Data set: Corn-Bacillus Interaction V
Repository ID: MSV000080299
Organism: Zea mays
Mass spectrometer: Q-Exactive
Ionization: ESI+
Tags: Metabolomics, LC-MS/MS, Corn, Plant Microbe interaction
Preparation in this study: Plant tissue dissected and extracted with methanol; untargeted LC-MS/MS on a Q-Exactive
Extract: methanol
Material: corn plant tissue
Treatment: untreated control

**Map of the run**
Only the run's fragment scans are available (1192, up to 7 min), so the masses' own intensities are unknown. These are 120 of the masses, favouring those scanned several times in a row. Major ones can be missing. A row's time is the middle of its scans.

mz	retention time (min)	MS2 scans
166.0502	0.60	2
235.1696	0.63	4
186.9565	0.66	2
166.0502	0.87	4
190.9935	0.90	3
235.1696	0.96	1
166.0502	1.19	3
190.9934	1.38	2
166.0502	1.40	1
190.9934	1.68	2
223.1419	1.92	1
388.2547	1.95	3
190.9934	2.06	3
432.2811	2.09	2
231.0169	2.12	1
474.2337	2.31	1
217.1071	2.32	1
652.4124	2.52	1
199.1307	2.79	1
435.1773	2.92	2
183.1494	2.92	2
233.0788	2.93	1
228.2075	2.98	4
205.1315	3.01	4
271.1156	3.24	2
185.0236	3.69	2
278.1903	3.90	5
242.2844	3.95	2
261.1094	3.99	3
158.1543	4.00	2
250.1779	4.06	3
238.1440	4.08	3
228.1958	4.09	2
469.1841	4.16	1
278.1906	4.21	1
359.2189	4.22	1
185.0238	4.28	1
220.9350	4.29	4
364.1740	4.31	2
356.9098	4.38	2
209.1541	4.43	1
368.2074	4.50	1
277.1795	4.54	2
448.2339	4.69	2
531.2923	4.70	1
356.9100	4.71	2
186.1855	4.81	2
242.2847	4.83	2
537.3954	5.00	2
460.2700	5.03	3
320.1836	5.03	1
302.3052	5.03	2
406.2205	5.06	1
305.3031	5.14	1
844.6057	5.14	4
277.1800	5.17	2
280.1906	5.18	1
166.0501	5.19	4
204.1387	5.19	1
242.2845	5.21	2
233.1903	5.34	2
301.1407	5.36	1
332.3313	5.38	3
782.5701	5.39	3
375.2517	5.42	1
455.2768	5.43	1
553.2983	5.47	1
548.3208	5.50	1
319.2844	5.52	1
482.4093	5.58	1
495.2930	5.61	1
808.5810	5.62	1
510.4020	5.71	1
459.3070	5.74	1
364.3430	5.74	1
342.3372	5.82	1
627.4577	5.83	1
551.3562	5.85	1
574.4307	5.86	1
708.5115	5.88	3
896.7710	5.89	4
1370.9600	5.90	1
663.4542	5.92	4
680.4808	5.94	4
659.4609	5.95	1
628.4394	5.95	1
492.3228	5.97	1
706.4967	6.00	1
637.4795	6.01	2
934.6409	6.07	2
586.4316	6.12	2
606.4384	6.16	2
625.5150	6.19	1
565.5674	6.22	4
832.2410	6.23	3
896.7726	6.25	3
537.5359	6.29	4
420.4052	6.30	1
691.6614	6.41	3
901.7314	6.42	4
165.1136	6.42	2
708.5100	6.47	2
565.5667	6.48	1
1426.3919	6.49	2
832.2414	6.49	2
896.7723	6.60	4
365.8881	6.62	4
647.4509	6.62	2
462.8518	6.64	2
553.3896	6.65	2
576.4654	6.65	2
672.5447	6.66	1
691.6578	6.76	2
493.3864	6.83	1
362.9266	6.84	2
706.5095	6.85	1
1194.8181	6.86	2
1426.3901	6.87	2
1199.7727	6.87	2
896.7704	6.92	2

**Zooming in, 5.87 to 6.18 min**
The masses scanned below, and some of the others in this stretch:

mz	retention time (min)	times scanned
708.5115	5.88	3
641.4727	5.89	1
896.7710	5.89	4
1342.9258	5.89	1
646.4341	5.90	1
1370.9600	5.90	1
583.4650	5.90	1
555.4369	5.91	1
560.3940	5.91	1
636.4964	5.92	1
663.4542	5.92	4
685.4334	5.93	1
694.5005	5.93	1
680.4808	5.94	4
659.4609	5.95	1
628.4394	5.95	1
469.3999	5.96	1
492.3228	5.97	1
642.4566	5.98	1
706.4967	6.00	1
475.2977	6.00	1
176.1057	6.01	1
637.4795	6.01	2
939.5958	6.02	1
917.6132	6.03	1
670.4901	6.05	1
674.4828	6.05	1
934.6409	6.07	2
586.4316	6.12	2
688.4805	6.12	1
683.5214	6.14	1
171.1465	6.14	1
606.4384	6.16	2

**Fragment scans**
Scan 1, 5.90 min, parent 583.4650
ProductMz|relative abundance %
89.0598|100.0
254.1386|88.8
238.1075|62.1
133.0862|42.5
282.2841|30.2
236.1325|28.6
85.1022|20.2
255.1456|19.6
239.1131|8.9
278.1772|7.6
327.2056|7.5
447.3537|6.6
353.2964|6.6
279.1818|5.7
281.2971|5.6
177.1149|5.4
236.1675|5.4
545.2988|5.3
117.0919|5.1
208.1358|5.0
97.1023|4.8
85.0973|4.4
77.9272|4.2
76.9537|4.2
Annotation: No confident match or formula.

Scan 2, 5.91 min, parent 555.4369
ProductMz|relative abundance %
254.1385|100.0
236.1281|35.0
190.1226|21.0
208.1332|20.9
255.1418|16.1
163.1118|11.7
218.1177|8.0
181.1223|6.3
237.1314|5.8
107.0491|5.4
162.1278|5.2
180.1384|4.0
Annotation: Best ion formula, uncertain: C31H59N2O6+. Confidence 0.57.
Peak formulas, by exact mass: 254.1385 = C13H20NO4+; 236.1281 = C13H18NO3+; 218.1177 = C13H16NO2+; 208.1332 = C12H18NO2+; 190.1226 = C12H16NO+; 181.1223 = C11H17O2+; 180.1384 = C11H18NO+; 163.1118 = C11H15O+; 162.1278 = C11H16N+; 107.0491 = C7H7O+

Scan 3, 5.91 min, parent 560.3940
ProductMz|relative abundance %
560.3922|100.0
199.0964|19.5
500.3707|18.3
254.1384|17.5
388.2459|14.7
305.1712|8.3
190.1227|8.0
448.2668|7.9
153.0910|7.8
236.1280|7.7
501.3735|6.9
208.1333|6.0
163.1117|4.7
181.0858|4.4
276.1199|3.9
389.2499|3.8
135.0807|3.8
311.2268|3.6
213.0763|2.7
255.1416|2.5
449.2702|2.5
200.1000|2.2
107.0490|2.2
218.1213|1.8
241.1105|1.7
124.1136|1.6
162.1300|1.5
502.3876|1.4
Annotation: Likely formula C31H55NO6 ([M+Na]+, ion C31H55NNaO6+). This scan alone may not settle the call. Confidence 0.75.
Peak formulas, by exact mass: 560.3922 = precursor; 500.3707 = C29H51NNaO4+ (loss of C2H4O2); 448.2668 = C23H39NNaO6+; 388.2459 = C21H35NNaO4+; 305.1712 = C16H26NaO4+; 276.1199 = C13H19NNaO4+; 254.1384 = C13H20NO4+; 236.1280 = C13H18NO3+; 213.0763 = C10H13O5+; 208.1333 = C12H18NO2+; 199.0964 = C10H15O4+; 190.1227 = C12H16NO+; 181.0858 = C10H13O3+; 163.1117 = C11H15O+; 153.0910 = C9H13O2+; 135.0807 = C9H11O+; 107.0490 = C7H7O+

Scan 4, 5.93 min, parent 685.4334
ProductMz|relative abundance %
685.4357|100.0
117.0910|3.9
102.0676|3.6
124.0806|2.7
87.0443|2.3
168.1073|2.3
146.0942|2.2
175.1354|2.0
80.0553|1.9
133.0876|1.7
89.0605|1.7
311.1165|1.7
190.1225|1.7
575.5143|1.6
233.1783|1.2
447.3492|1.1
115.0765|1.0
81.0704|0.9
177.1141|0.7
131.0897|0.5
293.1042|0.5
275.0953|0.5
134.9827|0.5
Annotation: Best ion formula, uncertain: C42H63NaO4P+. This ion alone may not settle the call.

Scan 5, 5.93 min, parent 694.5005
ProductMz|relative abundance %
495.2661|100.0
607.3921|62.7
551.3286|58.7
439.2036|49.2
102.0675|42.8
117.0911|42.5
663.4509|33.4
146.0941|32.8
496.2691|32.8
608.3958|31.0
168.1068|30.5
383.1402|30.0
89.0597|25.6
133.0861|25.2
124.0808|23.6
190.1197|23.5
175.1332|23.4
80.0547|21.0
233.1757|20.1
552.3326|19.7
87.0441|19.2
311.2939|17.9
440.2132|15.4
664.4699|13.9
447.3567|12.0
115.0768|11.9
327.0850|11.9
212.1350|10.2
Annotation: No confident match or formula.

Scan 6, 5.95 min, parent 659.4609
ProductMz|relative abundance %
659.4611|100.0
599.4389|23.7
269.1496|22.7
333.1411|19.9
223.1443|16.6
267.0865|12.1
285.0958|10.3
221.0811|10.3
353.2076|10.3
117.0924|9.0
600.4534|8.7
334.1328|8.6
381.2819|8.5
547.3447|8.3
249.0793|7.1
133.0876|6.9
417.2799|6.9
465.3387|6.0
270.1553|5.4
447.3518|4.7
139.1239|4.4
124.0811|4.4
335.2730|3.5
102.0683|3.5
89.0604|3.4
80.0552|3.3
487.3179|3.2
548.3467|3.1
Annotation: Neutral losses: C2H4O2 to 599.4389.

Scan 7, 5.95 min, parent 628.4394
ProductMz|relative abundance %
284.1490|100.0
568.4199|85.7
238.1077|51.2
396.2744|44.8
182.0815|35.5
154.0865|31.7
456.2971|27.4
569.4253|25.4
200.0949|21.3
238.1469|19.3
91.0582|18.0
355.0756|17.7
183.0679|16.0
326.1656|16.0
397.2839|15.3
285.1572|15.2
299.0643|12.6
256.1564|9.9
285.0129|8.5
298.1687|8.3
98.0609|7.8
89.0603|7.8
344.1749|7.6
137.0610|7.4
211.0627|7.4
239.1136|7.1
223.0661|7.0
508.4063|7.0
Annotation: Best ion formula, uncertain: C34H62NO9+. This scan alone may not settle the call. Confidence 0.77.
Peak formulas, by exact mass: 568.4199 = C32H58NO7+ (loss of C2H4O2); 456.2971 = C24H42NO7+; 397.2839 = C22H39NO5+•; 396.2744 = C22H38NO5+; 326.1656 = C24H22O+•; 285.1572 = C14H23NO5+•; 284.1490 = C14H22NO5+; 238.1077 = C12H16NO4+; 183.0679 = C12H9NO+•; 182.0815 = C9H12NO3+; 154.0865 = C8H12NO2+; 98.0609 = C5H8NO+

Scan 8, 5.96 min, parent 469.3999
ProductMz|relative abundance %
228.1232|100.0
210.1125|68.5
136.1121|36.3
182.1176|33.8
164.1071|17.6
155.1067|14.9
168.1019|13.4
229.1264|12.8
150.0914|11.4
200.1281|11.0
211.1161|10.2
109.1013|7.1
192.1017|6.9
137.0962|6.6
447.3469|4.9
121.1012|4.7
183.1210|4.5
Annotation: Tentative formulas, best first: C27H53N2O4+, score 0.53. The first would be C27H52N2O4 as [M+H]+. Assuming C27H53N2O4+: fragments: 228.1232 C11H18NO4+, 210.1125 C11H16NO3+, 200.1281 C10H18NO3+, 192.1017 C11H14NO2+, 182.1176 C10H16NO2+, 168.1019 C9H14NO2+, 164.1071 C10H14NO+, 155.1067 C9H15O2+, 150.0914 C9H12NO+, 137.0962 C9H13O+, 136.1121 C9H14N+, 121.1012 C9H13+, 109.1013 C8H13+.

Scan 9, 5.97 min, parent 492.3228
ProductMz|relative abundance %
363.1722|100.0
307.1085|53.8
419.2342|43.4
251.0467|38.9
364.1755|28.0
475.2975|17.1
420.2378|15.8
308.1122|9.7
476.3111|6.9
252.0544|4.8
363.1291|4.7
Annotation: [M+NH4]+ of C28H43O4P; best candidate, uncertain: bis(2,4-ditert-butylphenyl) hydrogen phosphate, CC(C)(C)c1ccc(OP(=O)(O)Oc2ccc(C(C)(C)C)cc2C(C)(C)C)c(C(C)(C)C)c1. Confidence 0.63. Class: Organic phosphoric acids and derivatives.
Peak formulas, by exact mass: 475.2975 = C28H44O4P+ (loss of NH3); 419.2342 = C24H36O4P+ (loss of C4H11N); 363.1722 = C20H28O4P+; 307.1085 = C16H20O4P+; 251.0467 = C12H12O4P+
Structure candidates for C28H43O4P [M+NH4]+, most likely first: bis(2,4-ditert-butylphenyl) hydrogen phosphate, CC(C)(C)c1ccc(OP(=O)(O)Oc2ccc(C(C)(C)C)cc2C(C)(C)C)c(C(C)(C)C)c1: 63%; bis(2,6-ditert-butylphenyl) hydrogen phosphate, CC(C)(C)c1cccc(C(C)(C)C)c1OP(=O)(O)Oc1c(C(C)(C)C)cccc1C(C)(C)C: 4%; bis(3,5-ditert-butylphenyl) hydrogen phosphate, CC(C)(C)c1cc(OP(=O)(O)Oc2cc(C(C)(C)C)cc(C(C)(C)C)c2)cc(C(C)(C)C)c1: 3%; something else: 30%

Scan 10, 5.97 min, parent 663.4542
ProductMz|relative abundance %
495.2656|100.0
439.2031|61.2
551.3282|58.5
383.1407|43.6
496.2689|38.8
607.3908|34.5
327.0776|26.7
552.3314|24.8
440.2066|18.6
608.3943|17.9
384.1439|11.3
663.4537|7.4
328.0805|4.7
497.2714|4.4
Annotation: Neutral formula C42H63O4P ([M+H]+); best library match Tris(2,4-di-tert-butylphenyl)phosphate, SMILES CC(C)(C)c1ccc(OP(=O)(Oc2ccc(C(C)(C)C)cc2C(C)(C)C)Oc2ccc(C(C)(C)C)cc2C(C)(C)C)c(C(C)(C)C)c1. Class: Organic acids and derivatives > Organic phosphoric acids and derivatives.
Peak formulas, by exact mass: 663.4537 = precursor; 607.3908 = C38H56O4P+ (loss of C4H8); 551.3282 = C34H48O4P+; 495.2656 = C30H40O4P+; 439.2031 = C26H32O4P+; 383.1407 = C22H24O4P+; 327.0776 = C18H16O4P+

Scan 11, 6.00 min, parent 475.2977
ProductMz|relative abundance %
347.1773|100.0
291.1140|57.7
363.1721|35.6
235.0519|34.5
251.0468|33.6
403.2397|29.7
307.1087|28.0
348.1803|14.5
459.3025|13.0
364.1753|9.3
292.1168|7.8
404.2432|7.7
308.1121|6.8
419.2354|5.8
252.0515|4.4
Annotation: Comes out with scan 9, and the two masses fit one molecule, C28H43O4P, as [M+NH4]+ there and [M+H]+ here. That would make the ion C28H44O4P+.
Peak formulas, by exact mass: 419.2354 = C24H36O4P+ (loss of C4H8); 403.2397 = C24H36O3P+ (loss of C4H8O); 363.1721 = C20H28O4P+; 347.1773 = C20H28O3P+; 307.1087 = C16H20O4P+; 291.1140 = C16H20O3P+; 251.0468 = C12H12O4P+; 235.0519 = C12H12O3P+

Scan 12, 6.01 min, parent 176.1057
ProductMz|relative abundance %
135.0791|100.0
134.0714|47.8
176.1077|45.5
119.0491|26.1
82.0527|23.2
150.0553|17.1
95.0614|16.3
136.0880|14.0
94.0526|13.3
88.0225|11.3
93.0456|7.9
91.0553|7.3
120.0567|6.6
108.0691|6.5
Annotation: Unassigned.

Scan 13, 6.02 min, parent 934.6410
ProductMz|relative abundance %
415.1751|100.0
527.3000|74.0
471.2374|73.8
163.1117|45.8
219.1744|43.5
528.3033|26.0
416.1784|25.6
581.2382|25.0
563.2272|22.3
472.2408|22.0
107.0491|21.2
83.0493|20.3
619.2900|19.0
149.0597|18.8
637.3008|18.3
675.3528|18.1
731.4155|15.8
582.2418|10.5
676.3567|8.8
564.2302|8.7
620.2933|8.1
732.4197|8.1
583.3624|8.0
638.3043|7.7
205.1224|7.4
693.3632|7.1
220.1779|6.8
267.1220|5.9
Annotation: Likely CC(C)(C)c1cc(CCC(=O)OCC(CO)(COC(=O)CCc2cc(C(C)(C)C)c(O)c(C(C)(C)C)c2)COC(=O)CCc2cc(C(C)(C)C)c(O)c(C(C)(C)C)c2)cc(C(C)(C)C)c1O (C56H84O10, [M+NH4]+). Confidence 0.75.
Peak formulas, by exact mass: 693.3632 = C40H53O10+; 637.3008 = C36H45O10+; 583.3624 = C35H51O7+; 581.2382 = C32H37O10+; 527.3000 = C31H43O7+; 471.2374 = C27H35O7+; 415.1751 = C23H27O7+; 267.1220 = C14H19O5+; 219.1744 = C15H23O+; 205.1224 = C13H17O2+; 163.1117 = C11H15O+; 149.0597 = C9H9O2+; 107.0491 = C7H7O+ hydroxybenzyl; 83.0493 = C5H7O+
Structure candidates for C56H84O10 [M+NH4]+, most likely first: CC(C)(C)c1cc(CCC(=O)OCC(CO)(COC(=O)CCc2cc(C(C)(C)C)c(O)c(C(C)(C)C)c2)COC(=O)CCc2cc(C(C)(C)C)c(O)c(C(C)(C)C)c2)cc(C(C)(C)C)c1O: 75%; something else: 25%

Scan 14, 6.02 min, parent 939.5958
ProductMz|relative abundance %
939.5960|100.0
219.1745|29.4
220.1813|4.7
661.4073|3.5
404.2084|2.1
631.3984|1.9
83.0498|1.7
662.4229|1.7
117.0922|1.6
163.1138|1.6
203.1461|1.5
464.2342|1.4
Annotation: Elutes with scan 13, and the two masses fit one molecule, C56H84O10, as [M+NH4]+ there and [M+Na]+ here. [M+Na]+ of C56H84O10; best candidate, uncertain: CC(C)(C)c1cc(CCC(=O)OCC(CO)(COC(=O)CCc2cc(C(C)(C)C)c(O)c(C(C)(C)C)c2)COC(=O)CCc2cc(C(C)(C)C)c(O)c(C(C)(C)C)c2)cc(C(C)(C)C)c1O. Confidence 0.50.
Peak formulas, by exact mass: 939.5960 = precursor; 220.1813 = C15H24O+•; 219.1745 = C15H23O+; 83.0498 = C5H7O+
Structure candidates for C56H84O10 [M+Na]+, most likely first: CC(C)(C)c1cc(CCC(=O)OCC(CO)(COC(=O)CCc2cc(C(C)(C)C)c(O)c(C(C)(C)C)c2)COC(=O)CCc2cc(C(C)(C)C)c(O)c(C(C)(C)C)c2)cc(C(C)(C)C)c1O: 50%; something else: 50%

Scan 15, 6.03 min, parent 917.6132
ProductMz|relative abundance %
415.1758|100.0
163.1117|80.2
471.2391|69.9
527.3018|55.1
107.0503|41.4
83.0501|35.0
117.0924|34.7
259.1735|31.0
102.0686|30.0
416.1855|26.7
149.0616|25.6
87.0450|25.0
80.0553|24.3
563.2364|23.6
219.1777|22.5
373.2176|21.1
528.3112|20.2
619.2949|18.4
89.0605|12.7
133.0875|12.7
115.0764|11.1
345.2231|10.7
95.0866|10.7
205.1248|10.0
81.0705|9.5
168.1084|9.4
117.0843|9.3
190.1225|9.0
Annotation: Comes out with scan 13, and the two masses fit one molecule, C56H84O10, as [M+NH4]+ there and [M+H]+ here. That would make the ion C56H85O10+.
Peak formulas, by exact mass: 528.3112 = C31H44O7+•; 527.3018 = C31H43O7+; 471.2391 = C27H35O7+; 416.1855 = C23H28O7+•; 415.1758 = C23H27O7+; 373.2176 = C26H29O2+; 345.2231 = C25H29O+; 163.1117 = C11H15O+; 115.0764 = C6H11O2+; 95.0866 = C7H11+; 87.0450 = C4H7O2+; 83.0501 = C5H7O+; 81.0705 = C6H9+

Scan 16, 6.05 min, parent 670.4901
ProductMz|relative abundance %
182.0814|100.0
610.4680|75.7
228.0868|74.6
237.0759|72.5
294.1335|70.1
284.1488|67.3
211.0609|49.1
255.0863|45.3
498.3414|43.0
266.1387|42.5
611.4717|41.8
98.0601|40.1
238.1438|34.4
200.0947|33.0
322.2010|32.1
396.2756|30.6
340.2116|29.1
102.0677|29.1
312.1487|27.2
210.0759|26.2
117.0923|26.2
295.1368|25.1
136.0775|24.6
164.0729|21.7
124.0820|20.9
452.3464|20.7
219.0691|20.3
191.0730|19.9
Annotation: Neutral losses: C2H4O2 to 610.4680.

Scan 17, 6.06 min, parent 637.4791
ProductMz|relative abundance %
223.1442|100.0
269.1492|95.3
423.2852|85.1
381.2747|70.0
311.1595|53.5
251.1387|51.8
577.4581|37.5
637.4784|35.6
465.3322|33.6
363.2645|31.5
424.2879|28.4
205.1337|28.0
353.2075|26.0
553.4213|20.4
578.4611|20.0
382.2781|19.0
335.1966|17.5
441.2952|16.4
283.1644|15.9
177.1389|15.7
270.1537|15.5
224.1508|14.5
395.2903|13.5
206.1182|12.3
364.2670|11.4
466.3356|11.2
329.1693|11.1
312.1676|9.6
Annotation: Neutral losses: C2H4O2 to 577.4581. Tentative formulas, best first: C36H65N2O7+, score 0.36.

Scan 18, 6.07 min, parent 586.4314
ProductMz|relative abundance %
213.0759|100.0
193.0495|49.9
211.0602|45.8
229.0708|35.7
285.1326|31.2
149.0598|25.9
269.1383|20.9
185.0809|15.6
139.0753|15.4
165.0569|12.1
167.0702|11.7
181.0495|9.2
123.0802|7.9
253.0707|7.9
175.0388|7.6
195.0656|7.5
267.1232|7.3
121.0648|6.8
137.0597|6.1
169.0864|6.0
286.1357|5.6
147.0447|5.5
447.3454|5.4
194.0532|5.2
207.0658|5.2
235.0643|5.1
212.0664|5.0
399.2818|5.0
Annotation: Best ion formula, uncertain: C32H60NO8+. Confidence 0.59.
Peak formulas, by exact mass: 285.1326 = C14H21O6+; 269.1383 = C14H21O5+; 267.1232 = C14H19O5+; 253.0707 = C12H13O6+; 229.0708 = C10H13O6+; 213.0759 = C10H13O5+; 211.0602 = C10H11O5+; 207.0658 = C11H11O4+; 195.0656 = C10H11O4+; 193.0495 = C10H9O4+; 185.0809 = C9H13O4+; 181.0495 = C9H9O4+; 175.0388 = C10H7O3+; 169.0864 = C9H13O3+; 167.0702 = C9H11O3+; 165.0569 = C12H7N+•; 149.0598 = C9H9O2+; 147.0447 = C9H7O2+; 139.0753 = C8H11O2+; 137.0597 = C8H9O2+; 123.0802 = C8H11O+; 121.0648 = C8H9O+

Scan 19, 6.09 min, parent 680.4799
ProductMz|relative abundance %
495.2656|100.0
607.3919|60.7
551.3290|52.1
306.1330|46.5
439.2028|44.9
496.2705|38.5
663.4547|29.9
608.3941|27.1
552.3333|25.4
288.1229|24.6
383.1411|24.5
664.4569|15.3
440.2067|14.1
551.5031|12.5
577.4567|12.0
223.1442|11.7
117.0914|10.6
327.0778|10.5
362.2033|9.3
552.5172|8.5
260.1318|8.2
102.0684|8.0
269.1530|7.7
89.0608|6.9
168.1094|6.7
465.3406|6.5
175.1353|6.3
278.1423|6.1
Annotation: Comes out with scan 10, and together they fit one molecule, C42H63O4P, as [M+H]+ there and [M+NH4]+ here. Likely Tris(2,4-di-tert-butylphenyl)phosphate, CC(C)(C)c1ccc(OP(=O)(Oc2ccc(C(C)(C)C)cc2C(C)(C)C)Oc2ccc(C(C)(C)C)cc2C(C)(C)C)c(C(C)(C)C)c1 (C42H63O4P, [M+NH4]+). Confidence 0.81. Class: Organic phosphoric acids and derivatives.
Peak formulas, by exact mass: 663.4547 = C42H64O4P+ (loss of NH3); 607.3919 = C38H56O4P+ (loss of C4H11N); 551.3290 = C34H48O4P+; 495.2656 = C30H40O4P+; 439.2028 = C26H32O4P+; 383.1411 = C22H24O4P+; 327.0778 = C18H16O4P+
Structure candidates for C42H63O4P [M+NH4]+, most likely first: Tris(2,4-di-tert-butylphenyl)phosphate, CC(C)(C)c1ccc(OP(=O)(Oc2ccc(C(C)(C)C)cc2C(C)(C)C)Oc2ccc(C(C)(C)C)cc2C(C)(C)C)c(C(C)(C)C)c1: 81%; something else: 19%

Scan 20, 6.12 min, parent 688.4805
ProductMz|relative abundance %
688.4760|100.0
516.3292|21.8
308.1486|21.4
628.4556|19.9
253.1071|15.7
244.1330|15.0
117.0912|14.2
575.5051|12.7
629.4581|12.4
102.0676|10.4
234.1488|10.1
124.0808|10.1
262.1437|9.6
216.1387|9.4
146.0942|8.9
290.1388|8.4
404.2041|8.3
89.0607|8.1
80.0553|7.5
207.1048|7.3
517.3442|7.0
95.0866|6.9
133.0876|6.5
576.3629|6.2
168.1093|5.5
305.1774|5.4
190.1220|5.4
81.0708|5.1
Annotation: Best ion formula, uncertain: C38H67NNaO8+. This scan alone may not settle the call. Confidence 0.56.
Peak formulas, by exact mass: 688.4760 = precursor; 628.4556 = C36H63NNaO6+ (loss of C2H4O2); 576.3629 = C31H53NaO8+•; 575.5051 = C37H67O4+; 516.3292 = C28H47NNaO6+; 404.2041 = C20H31NNaO6+; 305.1774 = C21H23NO+•; 290.1388 = C16H20NO4+; 262.1437 = C15H20NO3+; 253.1071 = C13H17O5+; 244.1330 = C15H18NO2+; 234.1488 = C14H20NO2+; 216.1387 = C14H18NO+; 207.1048 = C15H13N+•; 190.1220 = C12H16NO+; 146.0942 = C8H13NNa+; 117.0912 = C6H13O2+; 95.0866 = C7H11+; 81.0708 = C6H9+

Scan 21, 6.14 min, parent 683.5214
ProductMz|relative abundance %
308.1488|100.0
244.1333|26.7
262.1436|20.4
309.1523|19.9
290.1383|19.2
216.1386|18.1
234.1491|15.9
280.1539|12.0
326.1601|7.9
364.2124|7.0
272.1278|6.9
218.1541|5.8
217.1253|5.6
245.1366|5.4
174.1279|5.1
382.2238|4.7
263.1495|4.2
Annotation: Best ion formula, uncertain: C38H71N2O8+. Confidence 0.58.
Peak formulas, by exact mass: 382.2238 = C20H32NO6+; 364.2124 = C20H30NO5+; 326.1601 = C16H24NO6+; 308.1488 = C16H22NO5+; 290.1383 = C16H20NO4+; 280.1539 = C15H22NO4+; 272.1278 = C16H18NO3+; 262.1436 = C15H20NO3+; 244.1333 = C15H18NO2+; 234.1491 = C14H20NO2+; 218.1541 = C14H20NO+; 216.1386 = C14H18NO+; 174.1279 = C12H16N+

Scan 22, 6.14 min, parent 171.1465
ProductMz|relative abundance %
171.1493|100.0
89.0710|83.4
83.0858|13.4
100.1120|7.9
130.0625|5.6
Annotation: Likely formula C9H18N2O ([M+H]+, ion C9H19N2O+). Confidence 0.89.
Peak formulas, by exact mass: 171.1493 = precursor; 100.1120 = C6H14N+ (loss of C3H5NO); 89.0710 = C3H9N2O+ (loss of C6H10); 83.0858 = C6H11+ (loss of C3H8N2O)

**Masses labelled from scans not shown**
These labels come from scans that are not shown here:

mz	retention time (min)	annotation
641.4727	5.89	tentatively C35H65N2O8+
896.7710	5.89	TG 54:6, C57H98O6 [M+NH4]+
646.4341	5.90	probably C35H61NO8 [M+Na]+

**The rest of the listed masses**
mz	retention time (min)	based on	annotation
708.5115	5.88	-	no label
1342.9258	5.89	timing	probably [2M+NH4]+ of the molecule that gives 663.4542 (putatively Tris(2,4-di-tert-butylphenyl)phosphate), usually a lab contaminant
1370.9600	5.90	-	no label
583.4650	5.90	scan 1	no label
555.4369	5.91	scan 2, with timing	probably [M+NH4]+ of the molecule that gives 560.3940 (C31H55NO6)
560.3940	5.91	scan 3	probably C31H55NO6 [M+Na]+
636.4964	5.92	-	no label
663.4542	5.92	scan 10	putatively Tris(2,4-di-tert-butylphenyl)phosphate, C42H63O4P [M+H]+, usually a lab contaminant
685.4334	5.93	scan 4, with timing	probably [M+Na]+ of the molecule that gives 663.4542 (putatively Tris(2,4-di-tert-butylphenyl)phosphate), usually a lab contaminant
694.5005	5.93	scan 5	no label
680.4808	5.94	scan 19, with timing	probably [M+NH4]+ of the molecule that gives 663.4542 (putatively Tris(2,4-di-tert-butylphenyl)phosphate), usually a lab contaminant
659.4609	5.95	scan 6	no label
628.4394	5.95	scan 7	tentatively C34H62NO9+
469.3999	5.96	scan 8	no label
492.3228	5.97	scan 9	tentatively bis(2,4-ditert-butylphenyl) hydrogen phosphate, C28H43O4P [M+NH4]+, usually a lab contaminant
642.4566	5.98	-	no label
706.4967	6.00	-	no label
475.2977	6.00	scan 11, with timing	probably [M+H]+ of the molecule that gives 492.3228 (C28H43O4P), usually a lab contaminant
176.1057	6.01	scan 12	no label
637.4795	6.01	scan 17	no label
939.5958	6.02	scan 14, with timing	probably [M+Na]+ of the molecule that gives 934.6409 (C56H84O10), usually a lab contaminant
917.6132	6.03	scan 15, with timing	probably [M+H]+ of the molecule that gives 934.6409 (C56H84O10), usually a lab contaminant
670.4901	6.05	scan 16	no label
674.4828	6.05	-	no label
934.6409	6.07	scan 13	likely CC(C)(C)c1cc(CCC(=O)OCC(CO)(COC(=O)CCc2cc(C(C)(C)C)c(O)c(C(C)(C)C)c2)COC(=O)CCc2cc(C(C)(C)C)c(O)c(C(C)(C)C)c2)cc(C(C)(C)C)c1O, C56H84O10 [M+NH4]+, usually a lab contaminant
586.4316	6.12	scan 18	tentatively C32H60NO8+
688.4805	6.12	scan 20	tentatively C38H67NNaO8+
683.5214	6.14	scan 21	tentatively C38H71N2O8+
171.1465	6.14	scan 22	probably C9H18N2O [M+H]+
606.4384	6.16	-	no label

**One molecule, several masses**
- At 5.91 min, 2 masses probably come from one molecule, C31H55NO6: 560.3940 [M+Na]+ and 555.4369 [M+NH4]+.
- At 5.92 min, 4 masses probably come from one molecule, putatively Tris(2,4-di-tert-butylphenyl)phosphate (C42H63O4P), usually a lab contaminant: 663.4542 [M+H]+, 685.4334 [M+Na]+, 680.4808 [M+NH4]+ and 1342.9258 [2M+NH4]+.
- At 5.97 min, 2 masses probably come from one molecule, tentatively bis(2,4-ditert-butylphenyl) hydrogen phosphate (C28H43O4P), usually a lab contaminant: 492.3228 [M+NH4]+ and 475.2977 [M+H]+.
- At 6.07 min, 3 masses probably come from one molecule, likely CC(C)(C)c1cc(CCC(=O)OCC(CO)(COC(=O)CCc2cc(C(C)(C)C)c(O)c(C(C)(C)C)c2)COC(=O)CCc2cc(C(C)(C)C)c(O)c(C(C)(C)C)c2)cc(C(C)(C)C)c1O (C56H84O10), usually a lab contaminant: 934.6409 [M+NH4]+, 917.6132 [M+H]+ and 939.5958 [M+Na]+.